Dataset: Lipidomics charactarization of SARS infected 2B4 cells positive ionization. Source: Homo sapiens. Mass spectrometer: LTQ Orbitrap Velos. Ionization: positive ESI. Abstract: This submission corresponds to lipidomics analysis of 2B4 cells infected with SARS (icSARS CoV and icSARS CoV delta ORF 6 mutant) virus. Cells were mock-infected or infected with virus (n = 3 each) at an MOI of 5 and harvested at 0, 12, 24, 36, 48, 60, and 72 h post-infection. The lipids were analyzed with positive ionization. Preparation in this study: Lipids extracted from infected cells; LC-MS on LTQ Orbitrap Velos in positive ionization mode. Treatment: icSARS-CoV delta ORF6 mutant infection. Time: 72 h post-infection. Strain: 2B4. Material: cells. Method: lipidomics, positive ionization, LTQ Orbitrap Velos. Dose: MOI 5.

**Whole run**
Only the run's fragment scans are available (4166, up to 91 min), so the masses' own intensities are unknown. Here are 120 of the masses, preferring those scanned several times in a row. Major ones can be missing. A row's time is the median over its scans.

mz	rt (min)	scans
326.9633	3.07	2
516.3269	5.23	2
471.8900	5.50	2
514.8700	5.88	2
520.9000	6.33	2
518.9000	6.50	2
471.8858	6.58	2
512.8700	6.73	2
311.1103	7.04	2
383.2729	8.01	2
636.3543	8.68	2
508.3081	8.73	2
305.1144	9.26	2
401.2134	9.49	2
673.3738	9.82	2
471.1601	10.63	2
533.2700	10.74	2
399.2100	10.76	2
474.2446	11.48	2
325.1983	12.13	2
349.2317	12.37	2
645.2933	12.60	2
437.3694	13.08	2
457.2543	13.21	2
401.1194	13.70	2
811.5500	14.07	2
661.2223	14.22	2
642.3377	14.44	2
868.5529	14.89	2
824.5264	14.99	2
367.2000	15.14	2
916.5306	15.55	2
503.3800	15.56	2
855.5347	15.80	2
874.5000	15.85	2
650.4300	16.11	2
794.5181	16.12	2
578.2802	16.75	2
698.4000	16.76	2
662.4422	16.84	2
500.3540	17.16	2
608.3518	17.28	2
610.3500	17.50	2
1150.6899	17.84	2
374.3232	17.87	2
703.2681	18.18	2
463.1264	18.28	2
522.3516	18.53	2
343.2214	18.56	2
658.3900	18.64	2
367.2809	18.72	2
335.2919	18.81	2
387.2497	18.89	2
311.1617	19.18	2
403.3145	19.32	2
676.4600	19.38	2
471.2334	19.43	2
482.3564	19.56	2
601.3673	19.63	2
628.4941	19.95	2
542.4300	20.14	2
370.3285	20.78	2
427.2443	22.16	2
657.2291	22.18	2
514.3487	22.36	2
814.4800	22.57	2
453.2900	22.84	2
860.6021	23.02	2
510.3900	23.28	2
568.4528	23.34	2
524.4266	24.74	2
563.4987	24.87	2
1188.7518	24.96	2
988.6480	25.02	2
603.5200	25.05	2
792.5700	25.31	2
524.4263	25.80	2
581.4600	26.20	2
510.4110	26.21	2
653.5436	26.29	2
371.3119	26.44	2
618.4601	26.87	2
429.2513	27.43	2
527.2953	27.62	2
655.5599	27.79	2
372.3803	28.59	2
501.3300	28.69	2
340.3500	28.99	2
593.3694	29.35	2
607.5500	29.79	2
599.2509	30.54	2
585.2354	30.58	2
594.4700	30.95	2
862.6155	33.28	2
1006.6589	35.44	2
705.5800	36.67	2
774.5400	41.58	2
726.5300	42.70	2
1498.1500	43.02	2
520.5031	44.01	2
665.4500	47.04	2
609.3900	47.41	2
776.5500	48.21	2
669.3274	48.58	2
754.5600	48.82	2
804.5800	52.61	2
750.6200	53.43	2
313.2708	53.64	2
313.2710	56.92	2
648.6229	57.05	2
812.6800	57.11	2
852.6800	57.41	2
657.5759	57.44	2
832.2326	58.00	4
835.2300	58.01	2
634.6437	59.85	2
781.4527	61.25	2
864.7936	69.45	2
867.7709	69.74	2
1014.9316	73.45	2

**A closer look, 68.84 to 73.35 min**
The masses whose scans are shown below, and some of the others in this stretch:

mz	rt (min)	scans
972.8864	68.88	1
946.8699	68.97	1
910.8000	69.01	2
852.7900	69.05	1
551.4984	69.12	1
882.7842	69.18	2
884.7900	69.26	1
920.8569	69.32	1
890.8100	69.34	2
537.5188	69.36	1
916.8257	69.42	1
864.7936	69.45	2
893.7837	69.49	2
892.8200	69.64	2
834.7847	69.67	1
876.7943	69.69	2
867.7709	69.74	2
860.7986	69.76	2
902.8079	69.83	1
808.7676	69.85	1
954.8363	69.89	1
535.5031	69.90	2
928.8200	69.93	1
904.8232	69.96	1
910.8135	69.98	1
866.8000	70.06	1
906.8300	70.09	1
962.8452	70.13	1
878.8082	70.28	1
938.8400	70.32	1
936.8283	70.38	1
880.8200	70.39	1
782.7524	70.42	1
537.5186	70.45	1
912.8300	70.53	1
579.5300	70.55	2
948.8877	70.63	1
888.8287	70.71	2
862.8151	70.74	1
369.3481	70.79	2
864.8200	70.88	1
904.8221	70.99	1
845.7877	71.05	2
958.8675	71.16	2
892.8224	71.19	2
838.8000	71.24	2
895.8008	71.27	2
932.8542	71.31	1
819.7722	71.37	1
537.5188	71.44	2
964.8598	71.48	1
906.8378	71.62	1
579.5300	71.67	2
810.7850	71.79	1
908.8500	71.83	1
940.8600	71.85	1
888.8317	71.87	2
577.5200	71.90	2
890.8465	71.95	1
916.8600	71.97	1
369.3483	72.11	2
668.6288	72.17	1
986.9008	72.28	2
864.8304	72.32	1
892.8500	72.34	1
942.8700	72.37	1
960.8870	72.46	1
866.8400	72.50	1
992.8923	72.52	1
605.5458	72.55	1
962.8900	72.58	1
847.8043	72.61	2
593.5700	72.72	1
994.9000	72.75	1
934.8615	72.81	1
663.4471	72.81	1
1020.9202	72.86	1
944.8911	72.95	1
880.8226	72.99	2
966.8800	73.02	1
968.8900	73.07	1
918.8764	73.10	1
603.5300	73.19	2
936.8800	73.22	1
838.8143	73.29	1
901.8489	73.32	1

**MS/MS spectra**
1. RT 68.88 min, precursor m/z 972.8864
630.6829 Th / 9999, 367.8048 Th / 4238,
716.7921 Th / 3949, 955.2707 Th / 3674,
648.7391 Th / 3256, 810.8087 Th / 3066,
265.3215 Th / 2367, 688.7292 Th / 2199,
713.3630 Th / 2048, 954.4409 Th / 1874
Composition C62H118NO6+; not identified further.

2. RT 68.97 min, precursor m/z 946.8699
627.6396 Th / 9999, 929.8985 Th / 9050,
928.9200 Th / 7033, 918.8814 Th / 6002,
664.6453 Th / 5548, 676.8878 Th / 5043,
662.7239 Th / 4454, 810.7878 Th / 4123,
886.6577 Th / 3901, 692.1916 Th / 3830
Tentative composition C60H116NO6+.

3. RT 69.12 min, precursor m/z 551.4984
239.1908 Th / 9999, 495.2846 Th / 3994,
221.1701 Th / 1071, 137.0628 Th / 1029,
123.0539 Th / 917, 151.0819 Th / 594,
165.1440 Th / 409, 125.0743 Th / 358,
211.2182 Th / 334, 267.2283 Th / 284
Composition C35H67O4+; not identified further. A better scan would help confirm this.

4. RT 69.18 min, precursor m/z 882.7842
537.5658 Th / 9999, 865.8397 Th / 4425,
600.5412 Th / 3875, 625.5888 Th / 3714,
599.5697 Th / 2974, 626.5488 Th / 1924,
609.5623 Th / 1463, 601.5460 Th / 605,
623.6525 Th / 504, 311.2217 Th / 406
Tentative composition C57H104NO5+. A better scan would help confirm this.

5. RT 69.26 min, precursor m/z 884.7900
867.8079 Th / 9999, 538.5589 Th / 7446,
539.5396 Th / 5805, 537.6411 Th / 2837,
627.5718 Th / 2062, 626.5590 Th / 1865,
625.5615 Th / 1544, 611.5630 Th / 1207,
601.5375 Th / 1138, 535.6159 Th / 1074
Tentative composition C57H104NO5+. The selected precursor is its M+2 isotope peak.

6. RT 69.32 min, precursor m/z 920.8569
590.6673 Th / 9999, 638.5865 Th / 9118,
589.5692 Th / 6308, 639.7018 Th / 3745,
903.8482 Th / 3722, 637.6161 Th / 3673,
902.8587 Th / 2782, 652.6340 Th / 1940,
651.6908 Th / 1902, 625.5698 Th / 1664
Tentative composition C58H114NO6+.

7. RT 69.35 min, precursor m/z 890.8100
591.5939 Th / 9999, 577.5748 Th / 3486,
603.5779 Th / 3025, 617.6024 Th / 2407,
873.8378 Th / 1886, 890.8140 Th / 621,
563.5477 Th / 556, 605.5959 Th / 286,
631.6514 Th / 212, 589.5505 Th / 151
Tentative composition C56H108NO6+. A better scan would help confirm this.

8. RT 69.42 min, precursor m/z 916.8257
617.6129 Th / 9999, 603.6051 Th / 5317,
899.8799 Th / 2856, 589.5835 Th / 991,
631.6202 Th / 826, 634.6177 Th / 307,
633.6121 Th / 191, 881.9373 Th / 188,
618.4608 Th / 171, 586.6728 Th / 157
Composition C58H110NO6+; not identified further.

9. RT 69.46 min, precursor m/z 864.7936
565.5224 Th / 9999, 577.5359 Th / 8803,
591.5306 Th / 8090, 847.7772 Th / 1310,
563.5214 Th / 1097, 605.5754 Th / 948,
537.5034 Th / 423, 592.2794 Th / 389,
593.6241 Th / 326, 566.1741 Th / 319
Composition C54H106NO6+; not identified further.

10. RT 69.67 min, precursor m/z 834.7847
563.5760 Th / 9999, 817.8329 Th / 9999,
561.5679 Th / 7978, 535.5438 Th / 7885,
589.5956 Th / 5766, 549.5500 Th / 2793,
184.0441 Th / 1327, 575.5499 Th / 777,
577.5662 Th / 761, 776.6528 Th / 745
Tentative composition C53H104NO5+. A better scan would help confirm this.

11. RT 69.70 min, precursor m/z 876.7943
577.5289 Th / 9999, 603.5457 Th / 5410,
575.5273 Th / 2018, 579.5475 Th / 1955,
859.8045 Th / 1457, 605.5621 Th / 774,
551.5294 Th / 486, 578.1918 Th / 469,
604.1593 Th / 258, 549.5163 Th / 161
Composition C55H106NO6+; not identified further. A better scan would help confirm this.

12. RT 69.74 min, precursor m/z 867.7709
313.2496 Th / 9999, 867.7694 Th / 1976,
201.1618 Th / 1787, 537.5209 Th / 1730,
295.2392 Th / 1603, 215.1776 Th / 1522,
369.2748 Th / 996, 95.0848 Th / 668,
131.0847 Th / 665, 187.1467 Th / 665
Ion C57H103O5+, likely [M+H]+ of C57H102O5; structure open. A better scan would help confirm this. (p = 0.70).
Assigned peaks: 95.0848 C7H11+ | 131.0847 C10H11+ | 187.1467 C14H19+ | 201.1618 C15H21+ | 215.1776 C16H23+ | 295.2392 C22H31+ | 313.2496 C22H33O+ | 369.2748 C25H37O2+ | 537.5209 C35H69O3+ | 867.7694 C57H103O5+ precursor

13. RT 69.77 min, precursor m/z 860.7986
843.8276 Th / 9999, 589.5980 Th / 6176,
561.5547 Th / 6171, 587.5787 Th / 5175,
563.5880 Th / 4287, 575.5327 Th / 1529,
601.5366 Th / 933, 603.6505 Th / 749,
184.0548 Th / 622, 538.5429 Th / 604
Tentative composition C55H106NO5+. A better scan would help confirm this.

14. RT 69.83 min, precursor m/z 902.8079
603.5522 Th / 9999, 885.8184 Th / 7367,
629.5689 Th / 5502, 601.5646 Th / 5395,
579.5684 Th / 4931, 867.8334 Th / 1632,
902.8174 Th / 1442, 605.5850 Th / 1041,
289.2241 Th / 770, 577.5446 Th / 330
Composition C57H108NO6+; not identified further. A better scan would help confirm this. (p = 0.98).
Assigned peaks: 579.5684 C38H75O3+ | 603.5522 C36H75O6+ | 902.8174 C57H108NO6+ precursor

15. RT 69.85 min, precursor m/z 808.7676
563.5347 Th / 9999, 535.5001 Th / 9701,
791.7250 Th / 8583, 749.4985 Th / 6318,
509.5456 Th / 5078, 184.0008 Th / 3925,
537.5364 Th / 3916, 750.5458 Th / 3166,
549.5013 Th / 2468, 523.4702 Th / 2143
Tentative composition C51H102NO5+.

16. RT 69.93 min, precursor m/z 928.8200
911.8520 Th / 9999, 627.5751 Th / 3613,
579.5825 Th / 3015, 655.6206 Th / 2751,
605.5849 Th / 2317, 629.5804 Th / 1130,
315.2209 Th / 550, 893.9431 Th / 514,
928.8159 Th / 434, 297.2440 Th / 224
Tentative composition C57H111NNaO6+. Another ion of the same compound would help confirm this.

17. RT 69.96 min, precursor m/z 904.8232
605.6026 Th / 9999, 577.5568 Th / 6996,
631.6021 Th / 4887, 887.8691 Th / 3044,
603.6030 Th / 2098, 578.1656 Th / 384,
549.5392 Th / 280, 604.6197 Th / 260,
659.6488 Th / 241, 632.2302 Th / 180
Tentative composition C57H110NO6+. A better scan would help confirm this.

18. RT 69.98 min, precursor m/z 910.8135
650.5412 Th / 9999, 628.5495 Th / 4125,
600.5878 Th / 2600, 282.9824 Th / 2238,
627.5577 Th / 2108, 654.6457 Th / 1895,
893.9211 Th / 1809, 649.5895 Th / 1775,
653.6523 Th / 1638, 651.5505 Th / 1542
Tentative composition C59H108NO5+. A better scan would help confirm this.

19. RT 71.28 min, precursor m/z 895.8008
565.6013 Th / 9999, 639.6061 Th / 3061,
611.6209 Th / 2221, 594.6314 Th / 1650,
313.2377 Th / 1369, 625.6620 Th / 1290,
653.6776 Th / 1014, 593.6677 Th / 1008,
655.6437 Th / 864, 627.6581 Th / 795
Composition C59H107O5+; not identified further. A better scan would help confirm this.

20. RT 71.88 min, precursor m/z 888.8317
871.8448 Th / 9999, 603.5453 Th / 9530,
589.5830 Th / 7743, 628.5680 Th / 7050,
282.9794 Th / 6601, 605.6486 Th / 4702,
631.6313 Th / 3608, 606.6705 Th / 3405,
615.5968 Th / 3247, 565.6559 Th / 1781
Tentative composition C57H110NO5+. A better scan would help confirm this.

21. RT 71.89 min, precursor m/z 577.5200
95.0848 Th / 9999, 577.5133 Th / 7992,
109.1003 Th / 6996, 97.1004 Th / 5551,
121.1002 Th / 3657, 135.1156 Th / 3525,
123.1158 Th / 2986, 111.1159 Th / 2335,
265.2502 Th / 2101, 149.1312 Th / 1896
Small ions: 149.1312 C11H17+, 135.1156 C10H15+, 123.1158 C9H15+, 121.1002 C9H13+, 111.1159 C8H15+, 109.1003 C8H13+, 97.1004 C7H13+, 95.0848 C7H11+.

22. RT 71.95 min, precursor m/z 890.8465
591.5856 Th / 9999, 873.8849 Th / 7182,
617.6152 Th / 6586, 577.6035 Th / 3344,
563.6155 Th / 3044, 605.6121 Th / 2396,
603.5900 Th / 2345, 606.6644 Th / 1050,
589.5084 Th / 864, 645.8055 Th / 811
Tentative composition C57H112NO5+. A better scan would help confirm this.

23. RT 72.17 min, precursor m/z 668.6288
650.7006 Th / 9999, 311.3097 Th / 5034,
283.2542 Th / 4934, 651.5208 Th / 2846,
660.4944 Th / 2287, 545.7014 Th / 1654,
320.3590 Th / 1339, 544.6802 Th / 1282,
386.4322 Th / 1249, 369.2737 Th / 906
Tentative composition C45H82NO2+. A better scan would help confirm this. Much of the strong signal is not assigned to this ion.

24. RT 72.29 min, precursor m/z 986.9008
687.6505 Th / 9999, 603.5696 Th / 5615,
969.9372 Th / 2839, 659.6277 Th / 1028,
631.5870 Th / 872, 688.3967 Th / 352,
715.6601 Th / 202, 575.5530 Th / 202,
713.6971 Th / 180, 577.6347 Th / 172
Tentative composition C63H120NO6+.

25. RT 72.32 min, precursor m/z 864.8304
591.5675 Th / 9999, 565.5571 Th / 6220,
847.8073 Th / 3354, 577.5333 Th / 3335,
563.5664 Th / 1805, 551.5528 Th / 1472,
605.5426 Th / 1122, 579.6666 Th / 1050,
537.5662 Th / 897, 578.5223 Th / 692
Tentative composition C55H110NO5+.

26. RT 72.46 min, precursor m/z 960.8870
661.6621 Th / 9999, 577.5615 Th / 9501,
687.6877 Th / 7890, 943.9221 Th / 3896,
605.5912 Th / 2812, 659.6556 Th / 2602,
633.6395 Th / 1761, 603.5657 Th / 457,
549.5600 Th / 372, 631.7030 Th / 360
Composition C61H118NO6+; not identified further. A better scan would help confirm this.

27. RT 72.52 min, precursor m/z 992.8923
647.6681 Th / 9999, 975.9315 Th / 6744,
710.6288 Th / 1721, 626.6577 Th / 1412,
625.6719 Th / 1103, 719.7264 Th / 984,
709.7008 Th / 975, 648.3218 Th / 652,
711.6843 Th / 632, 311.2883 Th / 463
Tentative composition C65H118NO5+. Another ion of the same compound would help confirm this.

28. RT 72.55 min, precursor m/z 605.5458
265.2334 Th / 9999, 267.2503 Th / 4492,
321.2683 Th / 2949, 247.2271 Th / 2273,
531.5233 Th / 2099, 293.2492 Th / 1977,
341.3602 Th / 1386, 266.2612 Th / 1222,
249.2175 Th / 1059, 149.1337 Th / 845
Tentative composition C39H73O4+.

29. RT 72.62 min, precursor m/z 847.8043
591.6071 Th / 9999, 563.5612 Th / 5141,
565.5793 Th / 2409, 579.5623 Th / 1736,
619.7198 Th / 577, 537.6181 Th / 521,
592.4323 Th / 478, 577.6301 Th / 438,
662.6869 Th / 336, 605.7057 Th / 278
Tentative composition C55H107O5+. A better scan would help confirm this.

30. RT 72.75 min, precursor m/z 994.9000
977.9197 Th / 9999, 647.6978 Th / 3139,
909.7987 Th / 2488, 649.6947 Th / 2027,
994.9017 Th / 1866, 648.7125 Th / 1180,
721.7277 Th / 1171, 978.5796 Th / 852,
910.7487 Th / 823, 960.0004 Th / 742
Tentative composition C65H118NO5+. The selected precursor is its M+2 isotope peak.

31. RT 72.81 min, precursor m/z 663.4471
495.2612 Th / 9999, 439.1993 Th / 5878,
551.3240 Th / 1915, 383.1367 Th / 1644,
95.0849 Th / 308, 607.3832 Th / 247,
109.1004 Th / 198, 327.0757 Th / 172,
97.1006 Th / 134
Likely Tris(2,4-di-tert-butylphenyl)phosphate, CC(C)(C)c1ccc(OP(=O)(Oc2ccc(C(C)(C)C)cc2C(C)(C)C)Oc2ccc(C(C)(C)C)cc2C(C)(C)C)c(C(C)(C)C)c1 or a close isomer (C42H63O4P, [M+H]+). (p = 0.83).
Assigned peaks: 383.1367 C22H24O4P+ | 439.1993 C26H32O4P+ | 495.2612 C30H40O4P+ | 551.3240 C34H48O4P+
Candidates for C42H63O4P [M+H]+, with the chance of each: Tris(2,4-di-tert-butylphenyl)phosphate, CC(C)(C)c1ccc(OP(=O)(Oc2ccc(C(C)(C)C)cc2C(C)(C)C)Oc2ccc(C(C)(C)C)cc2C(C)(C)C)c(C(C)(C)C)c1: 43% | tris(3,5-ditert-butylphenyl) phosphate, CC(C)(C)c1cc(OP(=O)(Oc2cc(C(C)(C)C)cc(C(C)(C)C)c2)Oc2cc(C(C)(C)C)cc(C(C)(C)C)c2)cc(C(C)(C)C)c1: 3% | none of these: 54%

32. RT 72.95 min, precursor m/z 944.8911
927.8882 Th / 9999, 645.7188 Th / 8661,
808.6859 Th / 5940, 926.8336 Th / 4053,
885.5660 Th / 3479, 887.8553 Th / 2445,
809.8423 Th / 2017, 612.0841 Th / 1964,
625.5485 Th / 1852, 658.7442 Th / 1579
Tentative composition C61H118NO5+.

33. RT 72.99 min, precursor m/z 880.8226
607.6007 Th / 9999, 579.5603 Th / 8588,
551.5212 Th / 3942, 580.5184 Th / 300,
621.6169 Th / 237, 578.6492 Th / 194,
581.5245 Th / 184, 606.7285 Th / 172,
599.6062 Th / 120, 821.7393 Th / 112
Composition C55H110NO6+; not identified further. A better scan would help confirm this.

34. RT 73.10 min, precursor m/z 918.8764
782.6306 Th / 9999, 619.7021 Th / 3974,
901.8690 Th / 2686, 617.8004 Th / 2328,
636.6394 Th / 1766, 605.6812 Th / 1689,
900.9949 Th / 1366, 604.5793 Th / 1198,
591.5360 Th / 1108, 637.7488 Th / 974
Tentative composition C59H116NO5+.

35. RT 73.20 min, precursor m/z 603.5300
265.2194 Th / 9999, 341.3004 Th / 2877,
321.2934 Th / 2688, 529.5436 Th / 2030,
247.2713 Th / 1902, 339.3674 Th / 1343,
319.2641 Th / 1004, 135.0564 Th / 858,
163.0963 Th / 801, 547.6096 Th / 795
Tentative composition C39H71O4+.

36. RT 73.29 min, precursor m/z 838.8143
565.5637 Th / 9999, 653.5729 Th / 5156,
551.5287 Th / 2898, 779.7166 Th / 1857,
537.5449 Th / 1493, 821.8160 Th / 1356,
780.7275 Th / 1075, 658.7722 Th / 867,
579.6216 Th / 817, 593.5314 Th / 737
Tentative composition C53H108NO5+. A better scan would help confirm this.

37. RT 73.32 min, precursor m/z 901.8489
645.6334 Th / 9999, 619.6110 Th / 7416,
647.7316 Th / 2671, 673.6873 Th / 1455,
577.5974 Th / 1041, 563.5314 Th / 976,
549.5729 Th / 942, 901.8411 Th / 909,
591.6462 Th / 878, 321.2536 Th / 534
Tentative composition C59H113O5+. A better scan would help confirm this.

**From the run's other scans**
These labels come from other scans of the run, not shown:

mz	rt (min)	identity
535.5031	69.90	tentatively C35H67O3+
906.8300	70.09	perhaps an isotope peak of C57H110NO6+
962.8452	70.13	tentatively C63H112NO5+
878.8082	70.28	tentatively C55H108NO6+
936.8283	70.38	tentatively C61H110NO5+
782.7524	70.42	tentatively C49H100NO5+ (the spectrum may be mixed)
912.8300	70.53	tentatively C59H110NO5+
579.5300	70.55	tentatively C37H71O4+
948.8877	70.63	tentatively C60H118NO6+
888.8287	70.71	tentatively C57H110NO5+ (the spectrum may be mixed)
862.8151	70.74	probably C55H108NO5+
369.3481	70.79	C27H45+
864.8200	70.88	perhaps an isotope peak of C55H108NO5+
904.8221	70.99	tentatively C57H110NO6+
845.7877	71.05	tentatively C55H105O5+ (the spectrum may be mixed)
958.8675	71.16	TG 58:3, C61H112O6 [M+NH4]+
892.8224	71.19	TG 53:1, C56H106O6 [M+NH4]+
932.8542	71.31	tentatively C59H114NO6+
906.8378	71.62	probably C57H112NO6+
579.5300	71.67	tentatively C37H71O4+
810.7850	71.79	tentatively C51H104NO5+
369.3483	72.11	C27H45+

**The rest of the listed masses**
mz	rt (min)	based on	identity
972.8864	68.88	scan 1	probably C62H118NO6+
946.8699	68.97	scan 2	tentatively C60H116NO6+
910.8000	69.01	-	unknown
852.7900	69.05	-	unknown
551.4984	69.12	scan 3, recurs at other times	probably C35H67O4+ (perhaps background, or a peak's tail)
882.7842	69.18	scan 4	tentatively C57H104NO5+
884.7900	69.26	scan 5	perhaps an isotope peak of C57H104NO5+
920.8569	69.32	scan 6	tentatively C58H114NO6+
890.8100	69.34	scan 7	tentatively C56H108NO6+
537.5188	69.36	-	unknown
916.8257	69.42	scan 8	probably C58H110NO6+
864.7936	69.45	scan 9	probably C54H106NO6+
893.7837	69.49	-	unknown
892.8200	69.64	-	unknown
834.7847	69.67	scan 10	tentatively C53H104NO5+
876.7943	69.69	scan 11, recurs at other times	probably C55H106NO6+ (perhaps background, or a peak's tail)
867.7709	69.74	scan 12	probably C57H102O5 [M+H]+
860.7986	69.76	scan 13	tentatively C55H106NO5+
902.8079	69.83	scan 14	probably C57H108NO6+
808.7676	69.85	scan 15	tentatively C51H102NO5+
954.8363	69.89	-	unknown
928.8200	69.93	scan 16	tentatively C57H111NNaO6+
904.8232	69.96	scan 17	tentatively C57H110NO6+
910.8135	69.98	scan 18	tentatively C59H108NO5+
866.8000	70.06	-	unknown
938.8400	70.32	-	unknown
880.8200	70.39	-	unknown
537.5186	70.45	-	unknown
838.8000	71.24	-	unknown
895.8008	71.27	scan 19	probably C59H107O5+
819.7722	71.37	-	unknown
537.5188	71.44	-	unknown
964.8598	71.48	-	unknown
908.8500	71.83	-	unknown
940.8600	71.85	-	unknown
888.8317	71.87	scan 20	tentatively C57H110NO5+
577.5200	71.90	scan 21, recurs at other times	unknown (perhaps background, or a peak's tail)
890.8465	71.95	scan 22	tentatively C57H112NO5+
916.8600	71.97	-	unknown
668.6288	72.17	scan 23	tentatively C45H82NO2+ (the spectrum may be mixed)
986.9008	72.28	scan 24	tentatively C63H120NO6+
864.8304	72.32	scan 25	tentatively C55H110NO5+
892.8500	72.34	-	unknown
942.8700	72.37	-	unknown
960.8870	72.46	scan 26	probably C61H118NO6+
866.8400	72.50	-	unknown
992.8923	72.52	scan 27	tentatively C65H118NO5+
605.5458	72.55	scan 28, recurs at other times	tentatively C39H73O4+ (perhaps background, or a peak's tail)
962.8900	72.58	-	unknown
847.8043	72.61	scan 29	tentatively C55H107O5+
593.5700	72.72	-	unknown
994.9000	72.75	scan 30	perhaps an isotope peak of C65H118NO5+
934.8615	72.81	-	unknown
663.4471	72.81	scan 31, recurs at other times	likely Tris(2,4-di-tert-butylphenyl)phosphate or an isomer, C42H63O4P [M+H]+, usually a lab contaminant (perhaps background, or a peak's tail)
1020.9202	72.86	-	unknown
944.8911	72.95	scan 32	tentatively C61H118NO5+
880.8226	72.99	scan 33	probably C55H110NO6+
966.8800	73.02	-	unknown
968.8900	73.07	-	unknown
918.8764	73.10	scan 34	tentatively C59H116NO5+
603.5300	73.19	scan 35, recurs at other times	tentatively C39H71O4+ (perhaps background, or a peak's tail)
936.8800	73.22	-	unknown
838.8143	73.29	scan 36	tentatively C53H108NO5+
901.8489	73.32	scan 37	tentatively C59H113O5+